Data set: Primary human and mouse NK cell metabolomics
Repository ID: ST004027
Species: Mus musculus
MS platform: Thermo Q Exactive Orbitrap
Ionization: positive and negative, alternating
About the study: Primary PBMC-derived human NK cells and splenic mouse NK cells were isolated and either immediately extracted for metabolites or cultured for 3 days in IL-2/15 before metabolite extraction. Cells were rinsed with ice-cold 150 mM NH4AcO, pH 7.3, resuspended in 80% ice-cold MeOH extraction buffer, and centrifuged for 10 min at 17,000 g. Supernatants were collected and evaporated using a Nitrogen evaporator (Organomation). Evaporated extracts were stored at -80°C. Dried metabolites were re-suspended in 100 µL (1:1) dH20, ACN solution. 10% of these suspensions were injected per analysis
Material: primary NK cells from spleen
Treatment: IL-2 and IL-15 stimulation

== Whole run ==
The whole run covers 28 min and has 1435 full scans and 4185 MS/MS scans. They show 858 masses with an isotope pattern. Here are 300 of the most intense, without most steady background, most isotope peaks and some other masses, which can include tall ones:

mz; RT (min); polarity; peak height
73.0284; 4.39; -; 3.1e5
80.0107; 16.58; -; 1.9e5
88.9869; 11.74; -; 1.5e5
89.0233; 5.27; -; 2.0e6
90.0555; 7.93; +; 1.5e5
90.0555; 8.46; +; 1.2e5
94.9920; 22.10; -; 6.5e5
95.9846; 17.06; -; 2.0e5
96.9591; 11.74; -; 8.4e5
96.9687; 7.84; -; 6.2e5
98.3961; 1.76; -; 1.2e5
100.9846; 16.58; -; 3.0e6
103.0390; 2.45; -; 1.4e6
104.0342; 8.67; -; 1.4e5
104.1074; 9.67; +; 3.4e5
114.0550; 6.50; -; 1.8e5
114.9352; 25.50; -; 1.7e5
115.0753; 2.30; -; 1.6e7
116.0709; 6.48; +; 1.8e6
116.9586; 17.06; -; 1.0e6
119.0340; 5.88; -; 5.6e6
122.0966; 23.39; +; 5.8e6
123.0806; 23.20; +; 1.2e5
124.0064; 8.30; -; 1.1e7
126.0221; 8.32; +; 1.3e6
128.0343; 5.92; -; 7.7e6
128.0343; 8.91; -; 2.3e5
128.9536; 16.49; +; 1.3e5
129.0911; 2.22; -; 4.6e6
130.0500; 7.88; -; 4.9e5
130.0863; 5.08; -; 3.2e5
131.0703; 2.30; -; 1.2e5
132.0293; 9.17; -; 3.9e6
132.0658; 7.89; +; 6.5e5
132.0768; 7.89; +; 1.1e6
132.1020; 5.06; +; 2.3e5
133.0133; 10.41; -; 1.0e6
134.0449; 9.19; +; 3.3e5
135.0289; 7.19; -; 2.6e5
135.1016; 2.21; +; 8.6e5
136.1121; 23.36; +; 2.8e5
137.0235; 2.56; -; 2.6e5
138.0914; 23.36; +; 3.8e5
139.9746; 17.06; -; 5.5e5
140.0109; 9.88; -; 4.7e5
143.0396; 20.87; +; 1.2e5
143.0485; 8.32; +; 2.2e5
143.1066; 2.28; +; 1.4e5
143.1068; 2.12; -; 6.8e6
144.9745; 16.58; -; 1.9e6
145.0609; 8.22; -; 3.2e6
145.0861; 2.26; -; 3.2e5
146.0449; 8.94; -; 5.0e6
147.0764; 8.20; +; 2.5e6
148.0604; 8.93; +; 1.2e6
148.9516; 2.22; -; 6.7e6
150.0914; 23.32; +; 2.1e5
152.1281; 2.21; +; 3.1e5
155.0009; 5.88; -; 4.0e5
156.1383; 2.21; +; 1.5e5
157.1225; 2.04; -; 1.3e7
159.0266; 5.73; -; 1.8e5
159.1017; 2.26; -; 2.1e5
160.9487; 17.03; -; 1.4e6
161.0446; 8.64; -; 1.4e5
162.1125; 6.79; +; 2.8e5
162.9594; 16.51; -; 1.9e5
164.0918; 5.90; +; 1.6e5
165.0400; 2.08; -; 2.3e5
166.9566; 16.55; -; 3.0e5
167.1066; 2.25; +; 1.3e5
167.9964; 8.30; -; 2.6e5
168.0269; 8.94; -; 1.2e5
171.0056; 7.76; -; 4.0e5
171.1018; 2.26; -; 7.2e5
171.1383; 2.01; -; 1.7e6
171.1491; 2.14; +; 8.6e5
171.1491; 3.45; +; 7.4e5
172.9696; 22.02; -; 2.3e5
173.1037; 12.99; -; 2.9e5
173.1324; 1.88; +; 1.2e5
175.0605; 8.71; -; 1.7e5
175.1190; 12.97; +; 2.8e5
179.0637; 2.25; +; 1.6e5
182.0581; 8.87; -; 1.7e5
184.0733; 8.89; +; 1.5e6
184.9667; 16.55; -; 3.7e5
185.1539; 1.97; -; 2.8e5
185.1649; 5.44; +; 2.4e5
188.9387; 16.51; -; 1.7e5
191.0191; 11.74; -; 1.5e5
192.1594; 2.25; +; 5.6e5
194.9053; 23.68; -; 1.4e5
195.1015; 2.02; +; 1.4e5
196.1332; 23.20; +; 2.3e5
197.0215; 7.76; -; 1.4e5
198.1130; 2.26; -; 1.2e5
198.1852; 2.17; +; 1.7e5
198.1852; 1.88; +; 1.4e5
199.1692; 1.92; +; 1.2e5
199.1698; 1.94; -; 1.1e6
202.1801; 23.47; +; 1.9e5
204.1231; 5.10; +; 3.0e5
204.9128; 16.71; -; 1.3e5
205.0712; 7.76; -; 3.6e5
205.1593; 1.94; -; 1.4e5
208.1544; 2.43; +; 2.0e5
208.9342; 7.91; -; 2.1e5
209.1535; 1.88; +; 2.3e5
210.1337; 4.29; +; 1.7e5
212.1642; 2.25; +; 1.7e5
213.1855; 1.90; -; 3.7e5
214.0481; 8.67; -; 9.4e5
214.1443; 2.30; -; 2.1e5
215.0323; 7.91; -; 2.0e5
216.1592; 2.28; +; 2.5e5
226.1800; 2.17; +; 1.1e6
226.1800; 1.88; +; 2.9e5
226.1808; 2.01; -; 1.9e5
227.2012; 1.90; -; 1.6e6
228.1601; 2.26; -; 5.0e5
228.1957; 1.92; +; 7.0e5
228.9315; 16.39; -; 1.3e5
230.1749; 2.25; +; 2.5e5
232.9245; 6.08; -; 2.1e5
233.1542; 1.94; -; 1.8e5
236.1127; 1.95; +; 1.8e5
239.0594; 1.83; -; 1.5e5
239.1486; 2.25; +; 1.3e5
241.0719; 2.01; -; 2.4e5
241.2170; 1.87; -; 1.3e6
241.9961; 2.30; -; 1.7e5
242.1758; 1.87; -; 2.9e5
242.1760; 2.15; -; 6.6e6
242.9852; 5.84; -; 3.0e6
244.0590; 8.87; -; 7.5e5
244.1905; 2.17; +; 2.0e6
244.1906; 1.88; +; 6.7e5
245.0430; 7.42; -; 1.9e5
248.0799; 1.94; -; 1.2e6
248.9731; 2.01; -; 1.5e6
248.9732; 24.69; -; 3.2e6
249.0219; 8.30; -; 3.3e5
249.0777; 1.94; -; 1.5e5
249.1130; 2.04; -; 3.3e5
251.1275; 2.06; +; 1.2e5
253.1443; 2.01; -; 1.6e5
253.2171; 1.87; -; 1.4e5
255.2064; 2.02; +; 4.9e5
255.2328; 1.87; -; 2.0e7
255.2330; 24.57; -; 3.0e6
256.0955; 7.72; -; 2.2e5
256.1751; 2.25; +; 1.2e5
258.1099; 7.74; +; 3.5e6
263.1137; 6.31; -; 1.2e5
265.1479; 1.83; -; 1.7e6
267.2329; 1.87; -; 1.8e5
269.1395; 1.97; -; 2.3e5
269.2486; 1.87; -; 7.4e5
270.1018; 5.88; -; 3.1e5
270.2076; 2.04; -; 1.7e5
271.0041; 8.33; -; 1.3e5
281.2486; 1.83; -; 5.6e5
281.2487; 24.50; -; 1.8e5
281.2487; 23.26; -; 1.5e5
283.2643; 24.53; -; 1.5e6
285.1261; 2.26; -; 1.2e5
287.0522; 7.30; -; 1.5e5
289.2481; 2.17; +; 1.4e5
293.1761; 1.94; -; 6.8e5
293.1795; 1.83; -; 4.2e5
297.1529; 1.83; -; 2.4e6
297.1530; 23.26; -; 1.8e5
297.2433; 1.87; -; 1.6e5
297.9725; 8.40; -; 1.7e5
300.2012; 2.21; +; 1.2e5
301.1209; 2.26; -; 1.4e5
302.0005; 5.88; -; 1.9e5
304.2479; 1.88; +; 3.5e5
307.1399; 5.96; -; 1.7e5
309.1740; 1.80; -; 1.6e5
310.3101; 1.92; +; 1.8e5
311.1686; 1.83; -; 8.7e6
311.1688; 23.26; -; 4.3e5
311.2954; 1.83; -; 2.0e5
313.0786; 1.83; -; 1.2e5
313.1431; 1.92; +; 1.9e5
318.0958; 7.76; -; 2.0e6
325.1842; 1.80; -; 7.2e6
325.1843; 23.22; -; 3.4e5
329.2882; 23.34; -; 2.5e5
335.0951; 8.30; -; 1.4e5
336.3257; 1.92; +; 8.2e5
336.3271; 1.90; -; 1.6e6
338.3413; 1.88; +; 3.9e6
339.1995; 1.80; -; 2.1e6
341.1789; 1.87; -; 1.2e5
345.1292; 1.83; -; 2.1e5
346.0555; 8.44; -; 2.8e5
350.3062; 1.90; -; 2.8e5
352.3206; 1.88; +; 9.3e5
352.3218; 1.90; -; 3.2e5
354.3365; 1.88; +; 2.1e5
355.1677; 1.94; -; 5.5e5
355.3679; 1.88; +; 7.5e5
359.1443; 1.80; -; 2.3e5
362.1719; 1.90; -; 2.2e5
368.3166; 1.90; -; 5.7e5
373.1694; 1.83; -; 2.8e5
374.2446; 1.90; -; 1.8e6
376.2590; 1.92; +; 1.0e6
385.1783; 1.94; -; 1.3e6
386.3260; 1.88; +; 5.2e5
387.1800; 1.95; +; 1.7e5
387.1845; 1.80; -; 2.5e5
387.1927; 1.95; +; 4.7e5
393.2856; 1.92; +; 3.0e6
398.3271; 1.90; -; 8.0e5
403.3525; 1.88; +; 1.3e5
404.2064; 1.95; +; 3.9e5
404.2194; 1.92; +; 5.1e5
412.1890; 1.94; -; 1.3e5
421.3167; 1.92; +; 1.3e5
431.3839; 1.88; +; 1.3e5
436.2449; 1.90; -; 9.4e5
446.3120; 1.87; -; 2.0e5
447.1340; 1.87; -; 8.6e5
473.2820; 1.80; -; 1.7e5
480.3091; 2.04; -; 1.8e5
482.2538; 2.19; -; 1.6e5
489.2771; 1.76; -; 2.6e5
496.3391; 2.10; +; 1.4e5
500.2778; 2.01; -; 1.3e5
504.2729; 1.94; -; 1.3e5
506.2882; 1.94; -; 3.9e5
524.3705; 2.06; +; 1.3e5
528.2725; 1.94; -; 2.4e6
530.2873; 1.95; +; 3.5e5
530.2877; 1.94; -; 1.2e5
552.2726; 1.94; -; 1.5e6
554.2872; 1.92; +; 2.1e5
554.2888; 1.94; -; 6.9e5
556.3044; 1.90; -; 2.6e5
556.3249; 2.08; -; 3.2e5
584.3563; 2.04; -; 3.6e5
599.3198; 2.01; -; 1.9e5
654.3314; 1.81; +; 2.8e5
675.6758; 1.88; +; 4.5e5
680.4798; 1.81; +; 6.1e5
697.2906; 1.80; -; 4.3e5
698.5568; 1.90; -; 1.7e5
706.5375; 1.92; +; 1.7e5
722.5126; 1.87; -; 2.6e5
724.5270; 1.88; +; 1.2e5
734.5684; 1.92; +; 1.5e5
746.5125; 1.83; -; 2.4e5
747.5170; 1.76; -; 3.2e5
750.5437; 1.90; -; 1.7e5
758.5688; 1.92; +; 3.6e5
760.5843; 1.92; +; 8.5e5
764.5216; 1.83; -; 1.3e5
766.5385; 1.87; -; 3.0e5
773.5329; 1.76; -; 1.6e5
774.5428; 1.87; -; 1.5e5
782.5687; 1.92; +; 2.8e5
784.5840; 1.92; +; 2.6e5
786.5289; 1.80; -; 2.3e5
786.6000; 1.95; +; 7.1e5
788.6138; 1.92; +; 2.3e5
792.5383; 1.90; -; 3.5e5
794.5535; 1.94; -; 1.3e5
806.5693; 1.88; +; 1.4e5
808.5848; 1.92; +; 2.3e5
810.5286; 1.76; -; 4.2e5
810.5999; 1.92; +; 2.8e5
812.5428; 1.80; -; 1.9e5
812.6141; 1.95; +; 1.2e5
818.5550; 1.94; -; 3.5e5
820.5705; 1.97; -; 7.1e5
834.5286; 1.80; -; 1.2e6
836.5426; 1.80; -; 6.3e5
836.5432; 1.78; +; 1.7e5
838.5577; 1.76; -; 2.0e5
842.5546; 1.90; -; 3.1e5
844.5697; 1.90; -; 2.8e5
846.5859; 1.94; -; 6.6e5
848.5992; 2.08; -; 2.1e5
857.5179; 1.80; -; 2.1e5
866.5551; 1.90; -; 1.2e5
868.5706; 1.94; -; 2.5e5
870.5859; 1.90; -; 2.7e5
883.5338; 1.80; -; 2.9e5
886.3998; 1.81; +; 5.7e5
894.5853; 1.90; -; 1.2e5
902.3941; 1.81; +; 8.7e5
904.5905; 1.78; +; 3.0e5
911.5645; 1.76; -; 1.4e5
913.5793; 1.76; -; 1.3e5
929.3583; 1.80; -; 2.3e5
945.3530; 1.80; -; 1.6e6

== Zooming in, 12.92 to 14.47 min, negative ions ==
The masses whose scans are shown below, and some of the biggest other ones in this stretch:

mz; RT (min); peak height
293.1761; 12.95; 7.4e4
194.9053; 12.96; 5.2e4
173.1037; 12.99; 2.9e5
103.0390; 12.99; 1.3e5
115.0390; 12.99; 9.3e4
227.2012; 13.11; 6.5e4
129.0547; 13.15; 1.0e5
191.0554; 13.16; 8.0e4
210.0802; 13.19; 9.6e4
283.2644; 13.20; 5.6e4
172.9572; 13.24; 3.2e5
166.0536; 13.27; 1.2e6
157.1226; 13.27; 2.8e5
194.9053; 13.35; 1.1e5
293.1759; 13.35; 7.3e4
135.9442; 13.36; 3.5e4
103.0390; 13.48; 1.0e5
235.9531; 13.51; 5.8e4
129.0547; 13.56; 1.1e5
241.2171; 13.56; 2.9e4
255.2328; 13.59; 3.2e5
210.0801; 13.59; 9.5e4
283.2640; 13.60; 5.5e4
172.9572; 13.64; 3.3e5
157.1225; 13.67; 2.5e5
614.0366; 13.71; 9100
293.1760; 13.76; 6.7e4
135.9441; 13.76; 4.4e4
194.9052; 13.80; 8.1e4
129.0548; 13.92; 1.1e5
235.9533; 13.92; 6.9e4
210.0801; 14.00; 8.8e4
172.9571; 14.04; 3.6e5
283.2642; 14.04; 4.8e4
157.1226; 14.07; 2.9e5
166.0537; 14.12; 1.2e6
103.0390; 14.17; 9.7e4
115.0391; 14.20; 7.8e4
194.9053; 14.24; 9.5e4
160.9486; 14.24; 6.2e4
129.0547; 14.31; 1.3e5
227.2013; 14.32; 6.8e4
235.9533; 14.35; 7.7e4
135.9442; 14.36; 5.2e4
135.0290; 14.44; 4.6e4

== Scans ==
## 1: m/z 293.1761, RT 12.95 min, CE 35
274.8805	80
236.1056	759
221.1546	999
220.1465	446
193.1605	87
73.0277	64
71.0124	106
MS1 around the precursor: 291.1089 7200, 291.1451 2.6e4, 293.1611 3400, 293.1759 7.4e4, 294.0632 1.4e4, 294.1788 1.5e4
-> [M-H]- of C17H26O4; a weak lead is CC(C)(C)C1=CC(O)(CCC(=O)O)C=C(C(C)(C)C)C1=O or something close to it. Estimated probability 0.52. Likely class: Prenol lipids.
Peaks:
- m/z 221.1546 C14H21O2- loss of C3H4O2
- m/z 193.1605 C13H21O-
- m/z 71.0124 C3H3O2-
Ranked candidates for C17H26O4 [M-H]-:
- CC(C)(C)C1=CC(O)(CCC(=O)O)C=C(C(C)(C)C)C1=O, p=34%
- 2-(3,5-ditert-butyl-4-hydroxyphenoxy)propanoic acid, CC(Oc1cc(C(C)(C)C)c(O)c(C(C)(C)C)c1)C(=O)O, p=10%
- none of these, p=56%

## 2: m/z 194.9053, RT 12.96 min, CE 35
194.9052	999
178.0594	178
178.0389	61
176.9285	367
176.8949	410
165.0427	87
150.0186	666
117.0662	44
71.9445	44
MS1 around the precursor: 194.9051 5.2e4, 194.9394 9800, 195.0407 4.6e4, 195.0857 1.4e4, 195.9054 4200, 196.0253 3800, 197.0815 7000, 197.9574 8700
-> Reads as inorganic or metal-containing ion. A better scan would help confirm this. Estimated probability 0.78. The spectrum may be mixed.

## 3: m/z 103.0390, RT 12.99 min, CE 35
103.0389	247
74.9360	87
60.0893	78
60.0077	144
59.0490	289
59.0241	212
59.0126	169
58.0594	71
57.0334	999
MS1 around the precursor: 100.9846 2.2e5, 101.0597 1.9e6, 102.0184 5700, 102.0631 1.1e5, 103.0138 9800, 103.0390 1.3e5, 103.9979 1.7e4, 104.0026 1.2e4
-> Neutral losses: CO2 to 59.0490, CH2O2 to 57.0334. Candidate ion formulas, none certain: C4H7O3- 0.78. Under C4H7O3-: assigned product ions: 59.0490 C3H7O-, 59.0126 C2H3O2-, 57.0334 C3H5O-.

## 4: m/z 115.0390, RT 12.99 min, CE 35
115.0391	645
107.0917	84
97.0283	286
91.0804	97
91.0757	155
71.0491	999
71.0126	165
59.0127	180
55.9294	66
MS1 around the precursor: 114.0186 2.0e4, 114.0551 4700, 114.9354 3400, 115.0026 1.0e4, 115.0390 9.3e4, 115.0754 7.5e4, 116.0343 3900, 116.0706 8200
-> C5H7O3-; most likely C5H8O3 as [M-H]-. No structure assigned. Estimated probability 0.83.
Peaks:
- m/z 115.0391 C5H7O3- (precursor)
- m/z 97.0283 C5H5O2- loss of H2O
- m/z 71.0491 C4H7O- loss of CO2
- m/z 71.0126 C3H3O2- loss of C2H4O
- m/z 59.0127 C2H3O2- loss of C3H4O
Ranked candidates for C5H8O3 [M-H]-:
- 5-oxopentanoate, O=CCCCC(=O)O, p=18%
- Levulinic acid, CC(=O)CCC(=O)O, p=7%
- 4-hydroxypent-2-enoic acid, CC(O)C=CC(=O)O, p=6%
- 2-Methylacetoacetic acid, CC(=O)C(C)C(=O)O, p=4%
- 5-hydroxypent-4-enoic acid, O=C(O)CCC=CO (in silico), p=3%
- none of these, p=62%

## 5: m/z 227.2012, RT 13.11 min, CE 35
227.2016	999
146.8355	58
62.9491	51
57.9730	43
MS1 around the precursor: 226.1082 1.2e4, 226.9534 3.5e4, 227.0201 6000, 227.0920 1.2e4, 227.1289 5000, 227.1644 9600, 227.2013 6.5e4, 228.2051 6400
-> Tentative composition C14H27O2-. The spectrum may be mixed.

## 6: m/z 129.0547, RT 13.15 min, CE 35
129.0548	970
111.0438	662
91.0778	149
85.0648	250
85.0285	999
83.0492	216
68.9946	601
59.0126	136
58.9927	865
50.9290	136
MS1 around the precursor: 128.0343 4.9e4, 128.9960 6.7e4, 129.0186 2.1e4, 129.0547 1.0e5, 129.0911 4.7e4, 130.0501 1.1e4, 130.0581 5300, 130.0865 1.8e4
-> Tentative composition C6H9O3-. Estimated probability 0.77. The spectrum may be mixed.
Peaks:
- m/z 129.0548 C6H9O3- (precursor)
- m/z 111.0438 C6H7O2- loss of H2O
- m/z 85.0648 C5H9O- loss of CO2
- m/z 85.0285 C4H5O2- loss of C2H4O
- m/z 83.0492 C5H7O- loss of CH2O2
- m/z 59.0126 C2H3O2- loss of C4H6O

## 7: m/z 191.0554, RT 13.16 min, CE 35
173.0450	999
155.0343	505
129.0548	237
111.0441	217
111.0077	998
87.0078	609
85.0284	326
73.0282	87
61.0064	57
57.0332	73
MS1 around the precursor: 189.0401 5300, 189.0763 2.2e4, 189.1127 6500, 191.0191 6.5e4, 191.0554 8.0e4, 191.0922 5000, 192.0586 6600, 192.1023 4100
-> Tentative composition C7H11O6-. Estimated probability 0.72.
Peaks:
- m/z 173.0450 C7H9O5- loss of H2O
- m/z 155.0343 C7H7O4- loss of 2 H2O
- m/z 129.0548 C6H9O3- loss of CH2O3
- m/z 111.0441 C6H7O2- loss of CH4O4
- m/z 111.0077 C5H3O3-
- m/z 87.0078 C3H3O3-
- m/z 85.0284 C4H5O2-
- m/z 73.0282 C3H5O2-
- m/z 57.0332 C3H5O-

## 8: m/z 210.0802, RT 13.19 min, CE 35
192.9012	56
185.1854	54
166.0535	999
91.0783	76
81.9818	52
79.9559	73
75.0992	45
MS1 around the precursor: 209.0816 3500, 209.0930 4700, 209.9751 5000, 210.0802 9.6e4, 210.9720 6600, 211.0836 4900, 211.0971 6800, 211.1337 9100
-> Candidate ion formulas, none certain: C7H16NO4S- 0.52. Top candidate: [M-H]- of C7H17NO4S. Under C7H16NO4S-: peaks explained: 166.0535 C5H12NO3S-, 91.0783 C4H11O2-.

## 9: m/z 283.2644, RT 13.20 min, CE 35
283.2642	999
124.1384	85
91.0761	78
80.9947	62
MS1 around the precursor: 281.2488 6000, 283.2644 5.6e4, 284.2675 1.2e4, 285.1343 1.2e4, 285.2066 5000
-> Tentative composition C18H35O2-.

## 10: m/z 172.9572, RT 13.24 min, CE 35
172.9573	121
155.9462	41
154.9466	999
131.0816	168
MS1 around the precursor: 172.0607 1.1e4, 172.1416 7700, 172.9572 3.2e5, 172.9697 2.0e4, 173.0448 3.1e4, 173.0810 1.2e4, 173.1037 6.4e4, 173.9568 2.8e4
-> Reads as inorganic or metal-containing ion. Estimated probability 0.80.

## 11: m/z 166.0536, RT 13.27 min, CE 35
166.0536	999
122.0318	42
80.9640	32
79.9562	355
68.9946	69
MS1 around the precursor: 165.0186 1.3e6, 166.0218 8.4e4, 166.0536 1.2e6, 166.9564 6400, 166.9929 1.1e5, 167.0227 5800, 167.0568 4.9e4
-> Candidate ion formulas, none certain: C5H12NO3S- 0.55. Top candidate: [M-H]- of C5H13NO3S.

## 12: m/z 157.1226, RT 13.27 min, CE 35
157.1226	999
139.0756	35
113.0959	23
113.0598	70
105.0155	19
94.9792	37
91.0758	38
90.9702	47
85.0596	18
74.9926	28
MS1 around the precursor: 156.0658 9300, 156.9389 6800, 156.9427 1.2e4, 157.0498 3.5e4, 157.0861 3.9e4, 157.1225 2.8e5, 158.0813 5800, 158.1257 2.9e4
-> Tentative composition C9H17O2-.

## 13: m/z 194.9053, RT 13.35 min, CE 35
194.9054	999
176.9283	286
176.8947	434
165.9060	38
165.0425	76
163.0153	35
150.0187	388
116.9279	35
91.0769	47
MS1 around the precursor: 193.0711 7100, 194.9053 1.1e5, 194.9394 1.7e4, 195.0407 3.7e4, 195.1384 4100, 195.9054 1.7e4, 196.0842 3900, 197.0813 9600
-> Reads as inorganic or metal-containing ion. A better scan would help confirm this. Estimated probability 0.78.

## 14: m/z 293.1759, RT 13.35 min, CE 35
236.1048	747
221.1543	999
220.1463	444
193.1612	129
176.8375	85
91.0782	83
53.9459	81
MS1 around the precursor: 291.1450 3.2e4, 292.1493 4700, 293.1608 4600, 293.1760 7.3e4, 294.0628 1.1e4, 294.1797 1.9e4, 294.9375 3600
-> [M-H]- of C17H26O4; a weak lead is CC(C)(C)C1=CC(O)(CCC(=O)O)C=C(C(C)(C)C)C1=O or something close to it. Estimated probability 0.51.
Peaks:
- m/z 221.1543 C14H21O2- loss of C3H4O2
- m/z 193.1612 C13H21O-
- m/z 91.0782 C4H11O2-
Ranked candidates for C17H26O4 [M-H]-:
- CC(C)(C)C1=CC(O)(CCC(=O)O)C=C(C(C)(C)C)C1=O, p=33%
- 2-(3,5-ditert-butyl-4-hydroxyphenoxy)propanoic acid, CC(Oc1cc(C(C)(C)C)c(O)c(C(C)(C)C)c1)C(=O)O, p=10%
- none of these, p=57%

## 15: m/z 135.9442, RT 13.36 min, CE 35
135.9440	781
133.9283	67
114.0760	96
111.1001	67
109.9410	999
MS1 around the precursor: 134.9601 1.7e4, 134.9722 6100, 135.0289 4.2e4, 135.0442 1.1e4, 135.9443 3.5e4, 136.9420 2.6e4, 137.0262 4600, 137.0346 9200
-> Reads as inorganic or metal-containing ion. Estimated probability 0.65.

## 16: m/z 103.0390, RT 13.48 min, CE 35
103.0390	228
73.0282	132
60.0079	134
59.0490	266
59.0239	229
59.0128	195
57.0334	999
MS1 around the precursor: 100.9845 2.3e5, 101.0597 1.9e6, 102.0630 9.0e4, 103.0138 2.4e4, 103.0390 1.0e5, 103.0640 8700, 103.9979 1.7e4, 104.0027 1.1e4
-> Neutral losses: CH2O to 73.0282, CO2 to 59.0490, CH2O2 to 57.0334. Candidate ion formulas, none certain: C4H7O3- 0.80. Under C4H7O3-: fragment formulas: 73.0282 C3H5O2-, 59.0490 C3H7O-, 59.0128 C2H3O2-, 57.0334 C3H5O-.

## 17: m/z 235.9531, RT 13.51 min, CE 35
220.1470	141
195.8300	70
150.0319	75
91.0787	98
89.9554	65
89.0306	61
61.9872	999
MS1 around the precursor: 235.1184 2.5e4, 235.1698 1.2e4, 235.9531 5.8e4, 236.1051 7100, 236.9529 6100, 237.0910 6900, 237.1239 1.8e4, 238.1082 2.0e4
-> Candidate ion formulas, none certain: C7H4Cl2NO4- 0.22.

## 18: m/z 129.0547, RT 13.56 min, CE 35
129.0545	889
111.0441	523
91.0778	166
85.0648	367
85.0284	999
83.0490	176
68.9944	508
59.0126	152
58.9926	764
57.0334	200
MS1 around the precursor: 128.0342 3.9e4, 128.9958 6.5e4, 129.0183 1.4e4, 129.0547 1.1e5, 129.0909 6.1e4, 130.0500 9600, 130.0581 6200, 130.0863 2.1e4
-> Neutral losses: H2O to 111.0441, CO2 to 85.0648. Fragments with one fitting formula: 59.0126 C2H3O2-, 57.0334 C3H5O-. The spectrum may be mixed.

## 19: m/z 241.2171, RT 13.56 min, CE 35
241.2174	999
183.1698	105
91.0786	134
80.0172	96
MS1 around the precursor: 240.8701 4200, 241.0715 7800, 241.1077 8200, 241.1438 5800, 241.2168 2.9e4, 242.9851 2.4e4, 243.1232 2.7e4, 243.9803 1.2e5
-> Tentative composition C15H29O2-.

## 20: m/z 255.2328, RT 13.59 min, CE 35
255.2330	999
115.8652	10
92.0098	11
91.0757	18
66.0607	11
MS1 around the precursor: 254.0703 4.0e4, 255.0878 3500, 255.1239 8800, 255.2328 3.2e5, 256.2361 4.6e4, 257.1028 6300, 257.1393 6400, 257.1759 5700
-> Tentative composition C16H31O2-.

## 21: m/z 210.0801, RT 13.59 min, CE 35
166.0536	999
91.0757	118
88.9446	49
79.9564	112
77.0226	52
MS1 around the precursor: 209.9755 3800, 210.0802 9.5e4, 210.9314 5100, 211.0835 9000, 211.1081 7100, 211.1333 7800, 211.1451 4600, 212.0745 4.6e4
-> Candidate ion formulas, none certain: C7H16NO4S- 0.54. Top candidate: [M-H]- of C7H17NO4S. Under C7H16NO4S-: peaks explained: 166.0536 C5H12NO3S-, 91.0757 C4H11O2-.

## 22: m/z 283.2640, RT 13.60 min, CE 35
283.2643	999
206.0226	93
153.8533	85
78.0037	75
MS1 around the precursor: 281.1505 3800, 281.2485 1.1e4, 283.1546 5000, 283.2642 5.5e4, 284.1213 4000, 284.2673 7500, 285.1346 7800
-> Tentative composition C18H35O2-.

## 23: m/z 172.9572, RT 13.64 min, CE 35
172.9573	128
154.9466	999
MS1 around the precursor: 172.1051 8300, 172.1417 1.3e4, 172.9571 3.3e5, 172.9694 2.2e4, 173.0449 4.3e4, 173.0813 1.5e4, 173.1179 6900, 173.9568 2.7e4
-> Neutral losses: H2O to 154.9466. Candidate ion formulas, none certain: C5H2ClN2OS- 0.44; C7H3Cl2O- 0.20.

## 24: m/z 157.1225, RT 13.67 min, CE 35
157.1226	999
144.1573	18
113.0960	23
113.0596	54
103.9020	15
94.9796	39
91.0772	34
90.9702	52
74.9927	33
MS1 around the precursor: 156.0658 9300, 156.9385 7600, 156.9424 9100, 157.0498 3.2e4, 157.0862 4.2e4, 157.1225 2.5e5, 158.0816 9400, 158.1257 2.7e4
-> Tentative composition C9H17O2-.

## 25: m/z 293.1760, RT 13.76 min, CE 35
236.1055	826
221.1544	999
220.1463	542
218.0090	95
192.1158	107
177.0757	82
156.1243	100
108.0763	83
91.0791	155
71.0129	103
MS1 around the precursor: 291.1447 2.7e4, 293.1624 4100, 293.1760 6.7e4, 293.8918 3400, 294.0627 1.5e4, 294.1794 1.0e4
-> [M-H]- of C17H26O4; a weak lead is CC(C)(C)C1=CC(O)(CCC(=O)O)C=C(C(C)(C)C)C1=O or something close to it. Estimated probability 0.50.
Peaks:
- m/z 221.1544 C14H21O2- loss of C3H4O2
- m/z 71.0129 C3H3O2-
Ranked candidates for C17H26O4 [M-H]-:
- CC(C)(C)C1=CC(O)(CCC(=O)O)C=C(C(C)(C)C)C1=O, p=33%
- 2-(3,5-ditert-butyl-4-hydroxyphenoxy)propanoic acid, CC(Oc1cc(C(C)(C)C)c(O)c(C(C)(C)C)c1)C(=O)O, p=10%
- none of these, p=57%

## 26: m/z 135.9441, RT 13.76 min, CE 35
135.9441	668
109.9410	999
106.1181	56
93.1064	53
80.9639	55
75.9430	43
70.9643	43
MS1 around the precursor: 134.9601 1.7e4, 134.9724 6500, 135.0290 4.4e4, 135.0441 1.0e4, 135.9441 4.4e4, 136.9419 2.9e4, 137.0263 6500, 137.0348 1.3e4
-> Reads as inorganic or metal-containing ion. Estimated probability 0.65.

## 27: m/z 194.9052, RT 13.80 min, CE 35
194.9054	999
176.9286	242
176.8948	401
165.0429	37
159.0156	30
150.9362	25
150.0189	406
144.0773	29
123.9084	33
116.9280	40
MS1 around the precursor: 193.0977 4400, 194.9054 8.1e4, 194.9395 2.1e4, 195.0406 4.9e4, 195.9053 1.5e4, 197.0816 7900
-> Reads as inorganic or metal-containing ion. A better scan would help confirm this. Estimated probability 0.78.

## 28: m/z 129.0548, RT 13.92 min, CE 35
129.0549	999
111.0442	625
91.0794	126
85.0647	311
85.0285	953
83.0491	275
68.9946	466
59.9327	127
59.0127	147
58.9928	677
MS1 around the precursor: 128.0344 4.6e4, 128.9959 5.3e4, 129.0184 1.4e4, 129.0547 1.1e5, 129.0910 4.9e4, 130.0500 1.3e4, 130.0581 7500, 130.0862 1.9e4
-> Tentative composition C6H9O3-. Estimated probability 0.77. The spectrum may be mixed.
Peaks:
- m/z 129.0549 C6H9O3- (precursor)
- m/z 111.0442 C6H7O2- loss of H2O
- m/z 85.0647 C5H9O- loss of CO2
- m/z 85.0285 C4H5O2- loss of C2H4O
- m/z 83.0491 C5H7O- loss of CH2O2
- m/z 59.0127 C2H3O2- loss of C4H6O

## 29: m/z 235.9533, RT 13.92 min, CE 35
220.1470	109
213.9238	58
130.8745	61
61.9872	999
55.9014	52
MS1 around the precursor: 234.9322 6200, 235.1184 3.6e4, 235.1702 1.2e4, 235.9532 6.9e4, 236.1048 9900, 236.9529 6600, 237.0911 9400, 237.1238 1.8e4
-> Reads as inorganic or metal-containing ion. Estimated probability 0.65.

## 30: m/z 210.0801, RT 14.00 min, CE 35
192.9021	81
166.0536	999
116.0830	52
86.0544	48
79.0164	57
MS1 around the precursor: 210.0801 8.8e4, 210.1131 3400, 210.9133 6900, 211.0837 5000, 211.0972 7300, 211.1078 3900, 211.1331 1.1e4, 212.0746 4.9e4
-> Candidate ion formulas, none certain: C7H16NO4S- 0.23.

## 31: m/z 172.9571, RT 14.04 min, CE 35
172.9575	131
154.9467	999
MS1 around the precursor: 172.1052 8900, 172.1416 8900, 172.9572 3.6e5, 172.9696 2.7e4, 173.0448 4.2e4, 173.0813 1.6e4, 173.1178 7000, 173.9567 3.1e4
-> Reads as inorganic or metal-containing ion. Estimated probability 0.80.

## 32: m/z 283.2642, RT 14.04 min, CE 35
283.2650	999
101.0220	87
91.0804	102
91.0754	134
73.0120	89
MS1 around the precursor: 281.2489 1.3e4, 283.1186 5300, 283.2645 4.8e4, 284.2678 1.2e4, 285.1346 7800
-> Tentative composition C18H35O2-.

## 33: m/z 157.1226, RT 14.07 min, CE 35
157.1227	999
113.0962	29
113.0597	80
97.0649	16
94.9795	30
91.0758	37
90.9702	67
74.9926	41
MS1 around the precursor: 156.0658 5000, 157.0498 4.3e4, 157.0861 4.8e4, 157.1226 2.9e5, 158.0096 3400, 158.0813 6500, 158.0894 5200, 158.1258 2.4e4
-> Tentative composition C9H17O2-. Estimated probability 0.89.
Peaks:
- m/z 157.1227 C9H17O2- (precursor)
- m/z 113.0962 C7H13O- loss of C2H4O
- m/z 113.0597 C6H9O2- loss of C3H8
- m/z 97.0649 C6H9O- loss of C3H8O
- m/z 91.0758 C4H11O2- loss of C5H6
Ranked candidates for C9H18O2 [M-H]-:
- 3,5,5-trimethyl-hexanoic acid, CC(CC(=O)O)CC(C)(C)C, p=28%
- 2-methyl-2-propylpentanoic acid, CCCC(C)(CCC)C(=O)O, p=3%
- none of these, p=69%

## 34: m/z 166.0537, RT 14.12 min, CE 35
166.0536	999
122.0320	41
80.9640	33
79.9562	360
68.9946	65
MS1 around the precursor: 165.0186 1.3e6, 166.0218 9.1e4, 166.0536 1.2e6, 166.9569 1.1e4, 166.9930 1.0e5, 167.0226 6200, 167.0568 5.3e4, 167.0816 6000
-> Candidate ion formulas, none certain: C5H12NO3S- 0.54. Top candidate: [M-H]- of C5H13NO3S.

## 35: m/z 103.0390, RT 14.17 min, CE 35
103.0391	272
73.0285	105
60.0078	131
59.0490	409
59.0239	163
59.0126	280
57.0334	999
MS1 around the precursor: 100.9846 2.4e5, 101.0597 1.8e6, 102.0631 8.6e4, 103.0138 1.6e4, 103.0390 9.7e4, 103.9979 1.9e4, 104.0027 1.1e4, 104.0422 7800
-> Neutral losses: CH2O to 73.0285, CO2 to 59.0490, CH2O2 to 57.0334. Candidate ion formulas, none certain: C4H7O3- 0.81. Under C4H7O3-: assigned ions: 73.0285 C3H5O2-, 59.0490 C3H7O-, 59.0126 C2H3O2-, 57.0334 C3H5O-.

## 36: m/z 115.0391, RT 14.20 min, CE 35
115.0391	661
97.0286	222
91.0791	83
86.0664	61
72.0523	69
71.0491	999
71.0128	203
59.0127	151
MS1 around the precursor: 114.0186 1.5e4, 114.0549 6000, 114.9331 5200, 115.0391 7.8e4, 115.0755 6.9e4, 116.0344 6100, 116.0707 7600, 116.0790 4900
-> Neutral losses: CO2 to 71.0491. Candidate ion formulas, none certain: C5H7O3- 0.90. Top candidate: [M-H]- of C5H8O3. Under C5H7O3-: peaks explained: 97.0286 C5H5O2-, 71.0491 C4H7O-, 71.0128 C3H3O2-, 59.0127 C2H3O2-. The spectrum may be mixed.

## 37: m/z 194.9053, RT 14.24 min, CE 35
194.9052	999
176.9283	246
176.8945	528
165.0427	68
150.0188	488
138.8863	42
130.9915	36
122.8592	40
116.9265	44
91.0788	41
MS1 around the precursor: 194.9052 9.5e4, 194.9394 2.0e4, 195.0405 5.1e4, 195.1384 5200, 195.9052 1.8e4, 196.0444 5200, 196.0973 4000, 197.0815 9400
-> Reads as inorganic or metal-containing ion. A better scan would help confirm this. Estimated probability 0.78.

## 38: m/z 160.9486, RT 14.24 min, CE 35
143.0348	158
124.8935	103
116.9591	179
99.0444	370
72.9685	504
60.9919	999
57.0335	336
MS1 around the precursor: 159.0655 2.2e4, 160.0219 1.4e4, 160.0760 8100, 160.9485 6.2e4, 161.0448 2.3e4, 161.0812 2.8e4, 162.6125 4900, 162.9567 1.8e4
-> Neutral losses: CO2 to 116.9591.

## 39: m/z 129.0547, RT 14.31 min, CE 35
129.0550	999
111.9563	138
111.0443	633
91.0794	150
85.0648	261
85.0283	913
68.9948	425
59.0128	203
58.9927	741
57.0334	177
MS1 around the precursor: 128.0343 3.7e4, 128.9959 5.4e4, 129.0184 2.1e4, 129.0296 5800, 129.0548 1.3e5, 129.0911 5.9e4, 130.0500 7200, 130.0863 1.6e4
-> Tentative composition C6H9O3-. Estimated probability 0.77. The spectrum may be mixed.
Peaks:
- m/z 129.0550 C6H9O3- (precursor)
- m/z 111.0443 C6H7O2- loss of H2O
- m/z 85.0648 C5H9O- loss of CO2
- m/z 85.0283 C4H5O2- loss of C2H4O
- m/z 59.0128 C2H3O2- loss of C4H6O
- m/z 57.0334 C3H5O- loss of C3H4O2

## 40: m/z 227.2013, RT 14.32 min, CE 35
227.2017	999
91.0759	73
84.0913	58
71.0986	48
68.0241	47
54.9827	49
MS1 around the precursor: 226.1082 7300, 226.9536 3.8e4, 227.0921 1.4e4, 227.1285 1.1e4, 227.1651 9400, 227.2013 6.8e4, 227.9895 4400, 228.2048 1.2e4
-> Tentative composition C14H27O2-. The spectrum may be mixed.

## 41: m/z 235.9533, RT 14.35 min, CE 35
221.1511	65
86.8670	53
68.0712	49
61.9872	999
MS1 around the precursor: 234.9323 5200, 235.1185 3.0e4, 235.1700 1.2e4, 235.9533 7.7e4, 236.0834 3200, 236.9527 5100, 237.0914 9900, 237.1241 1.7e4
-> Reads as inorganic or metal-containing ion. Estimated probability 0.65.

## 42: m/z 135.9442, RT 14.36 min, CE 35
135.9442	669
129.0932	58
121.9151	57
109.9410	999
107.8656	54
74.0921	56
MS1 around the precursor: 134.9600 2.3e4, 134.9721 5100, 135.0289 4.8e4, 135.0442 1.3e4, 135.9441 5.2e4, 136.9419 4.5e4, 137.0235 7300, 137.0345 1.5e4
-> Reads as inorganic or metal-containing ion. Estimated probability 0.65.

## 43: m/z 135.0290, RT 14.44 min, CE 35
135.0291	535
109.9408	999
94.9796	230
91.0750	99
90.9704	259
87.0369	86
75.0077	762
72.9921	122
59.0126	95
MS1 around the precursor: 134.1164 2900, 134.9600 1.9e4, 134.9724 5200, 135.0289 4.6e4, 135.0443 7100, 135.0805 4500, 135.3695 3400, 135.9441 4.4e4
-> Neutral losses: C2H4O2 to 75.0077. Fragments with one fitting formula: 75.0077 C2H3O3-, 72.9921 C2HO3-, 59.0126 C2H3O2-.

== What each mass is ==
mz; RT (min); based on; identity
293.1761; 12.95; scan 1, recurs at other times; tentatively CC(C)(C)C1=CC(O)(CCC(=O)O)C=C(C(C)(C)C)C1=O or an isomer, C17H26O4 [M-H]-, usually a lab contaminant (perhaps background, or a peak's tail)
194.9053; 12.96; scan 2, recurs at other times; probably an inorganic or metal-containing ion (perhaps background, or a peak's tail)
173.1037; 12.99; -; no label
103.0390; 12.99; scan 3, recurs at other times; no label (perhaps background, or a peak's tail)
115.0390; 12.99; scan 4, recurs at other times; probably C5H8O3 [M-H]- (perhaps background, or a peak's tail)
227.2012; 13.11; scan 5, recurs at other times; tentatively C14H27O2- (the spectrum may be mixed) (perhaps background, or a peak's tail)
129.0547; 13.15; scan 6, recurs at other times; tentatively C6H9O3- (the spectrum may be mixed) (perhaps background, or a peak's tail)
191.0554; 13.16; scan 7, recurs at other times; tentatively C7H11O6- (perhaps background, or a peak's tail)
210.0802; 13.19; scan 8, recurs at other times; no label (perhaps background, or a peak's tail)
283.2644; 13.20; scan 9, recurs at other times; tentatively C18H35O2- (perhaps background, or a peak's tail)
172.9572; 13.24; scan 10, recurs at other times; probably an inorganic or metal-containing ion (perhaps background, or a peak's tail)
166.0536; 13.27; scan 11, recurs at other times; no label (perhaps background, or a peak's tail)
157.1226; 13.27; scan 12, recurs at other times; tentatively C9H17O2- (perhaps background, or a peak's tail)
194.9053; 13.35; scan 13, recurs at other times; probably an inorganic or metal-containing ion (perhaps background, or a peak's tail)
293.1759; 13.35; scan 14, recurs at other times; tentatively CC(C)(C)C1=CC(O)(CCC(=O)O)C=C(C(C)(C)C)C1=O or an isomer, C17H26O4 [M-H]-, usually a lab contaminant (perhaps background, or a peak's tail)
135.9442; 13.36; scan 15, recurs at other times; probably an inorganic or metal-containing ion (perhaps background, or a peak's tail)
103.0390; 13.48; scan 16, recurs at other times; no label (perhaps background, or a peak's tail)
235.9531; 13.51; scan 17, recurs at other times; no label (perhaps background, or a peak's tail)
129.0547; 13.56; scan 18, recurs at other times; no label (perhaps background, or a peak's tail)
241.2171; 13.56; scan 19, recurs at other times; tentatively C15H29O2- (perhaps background, or a peak's tail)
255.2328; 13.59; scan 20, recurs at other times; tentatively C16H31O2- (perhaps background, or a peak's tail)
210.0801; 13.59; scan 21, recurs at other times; no label (perhaps background, or a peak's tail)
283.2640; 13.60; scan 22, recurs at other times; tentatively C18H35O2- (perhaps background, or a peak's tail)
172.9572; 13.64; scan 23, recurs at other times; no label (perhaps background, or a peak's tail)
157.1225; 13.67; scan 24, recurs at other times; tentatively C9H17O2- (perhaps background, or a peak's tail)
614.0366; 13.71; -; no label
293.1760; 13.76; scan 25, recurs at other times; tentatively CC(C)(C)C1=CC(O)(CCC(=O)O)C=C(C(C)(C)C)C1=O or an isomer, C17H26O4 [M-H]-, usually a lab contaminant (perhaps background, or a peak's tail)
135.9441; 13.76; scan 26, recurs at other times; probably an inorganic or metal-containing ion (perhaps background, or a peak's tail)
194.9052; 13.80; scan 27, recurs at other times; probably an inorganic or metal-containing ion (perhaps background, or a peak's tail)
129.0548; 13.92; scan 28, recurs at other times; tentatively C6H9O3- (the spectrum may be mixed) (perhaps background, or a peak's tail)
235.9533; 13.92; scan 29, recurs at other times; probably an inorganic or metal-containing ion (perhaps background, or a peak's tail)
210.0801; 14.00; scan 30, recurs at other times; no label (perhaps background, or a peak's tail)
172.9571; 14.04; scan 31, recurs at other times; probably an inorganic or metal-containing ion (perhaps background, or a peak's tail)
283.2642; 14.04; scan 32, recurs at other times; tentatively C18H35O2- (perhaps background, or a peak's tail)
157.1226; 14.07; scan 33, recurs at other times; tentatively C9H17O2- (perhaps background, or a peak's tail)
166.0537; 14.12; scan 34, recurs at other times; no label (perhaps background, or a peak's tail)
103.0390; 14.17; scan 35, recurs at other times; no label (perhaps background, or a peak's tail)
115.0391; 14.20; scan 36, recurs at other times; no label (perhaps background, or a peak's tail)
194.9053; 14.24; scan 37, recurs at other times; probably an inorganic or metal-containing ion (perhaps background, or a peak's tail)
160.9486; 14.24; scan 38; no label
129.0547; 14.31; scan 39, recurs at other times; tentatively C6H9O3- (the spectrum may be mixed) (perhaps background, or a peak's tail)
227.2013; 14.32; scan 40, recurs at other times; tentatively C14H27O2- (the spectrum may be mixed) (perhaps background, or a peak's tail)
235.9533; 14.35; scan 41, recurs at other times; probably an inorganic or metal-containing ion (perhaps background, or a peak's tail)
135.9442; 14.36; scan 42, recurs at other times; probably an inorganic or metal-containing ion (perhaps background, or a peak's tail)
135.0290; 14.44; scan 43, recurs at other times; no label (perhaps background, or a peak's tail)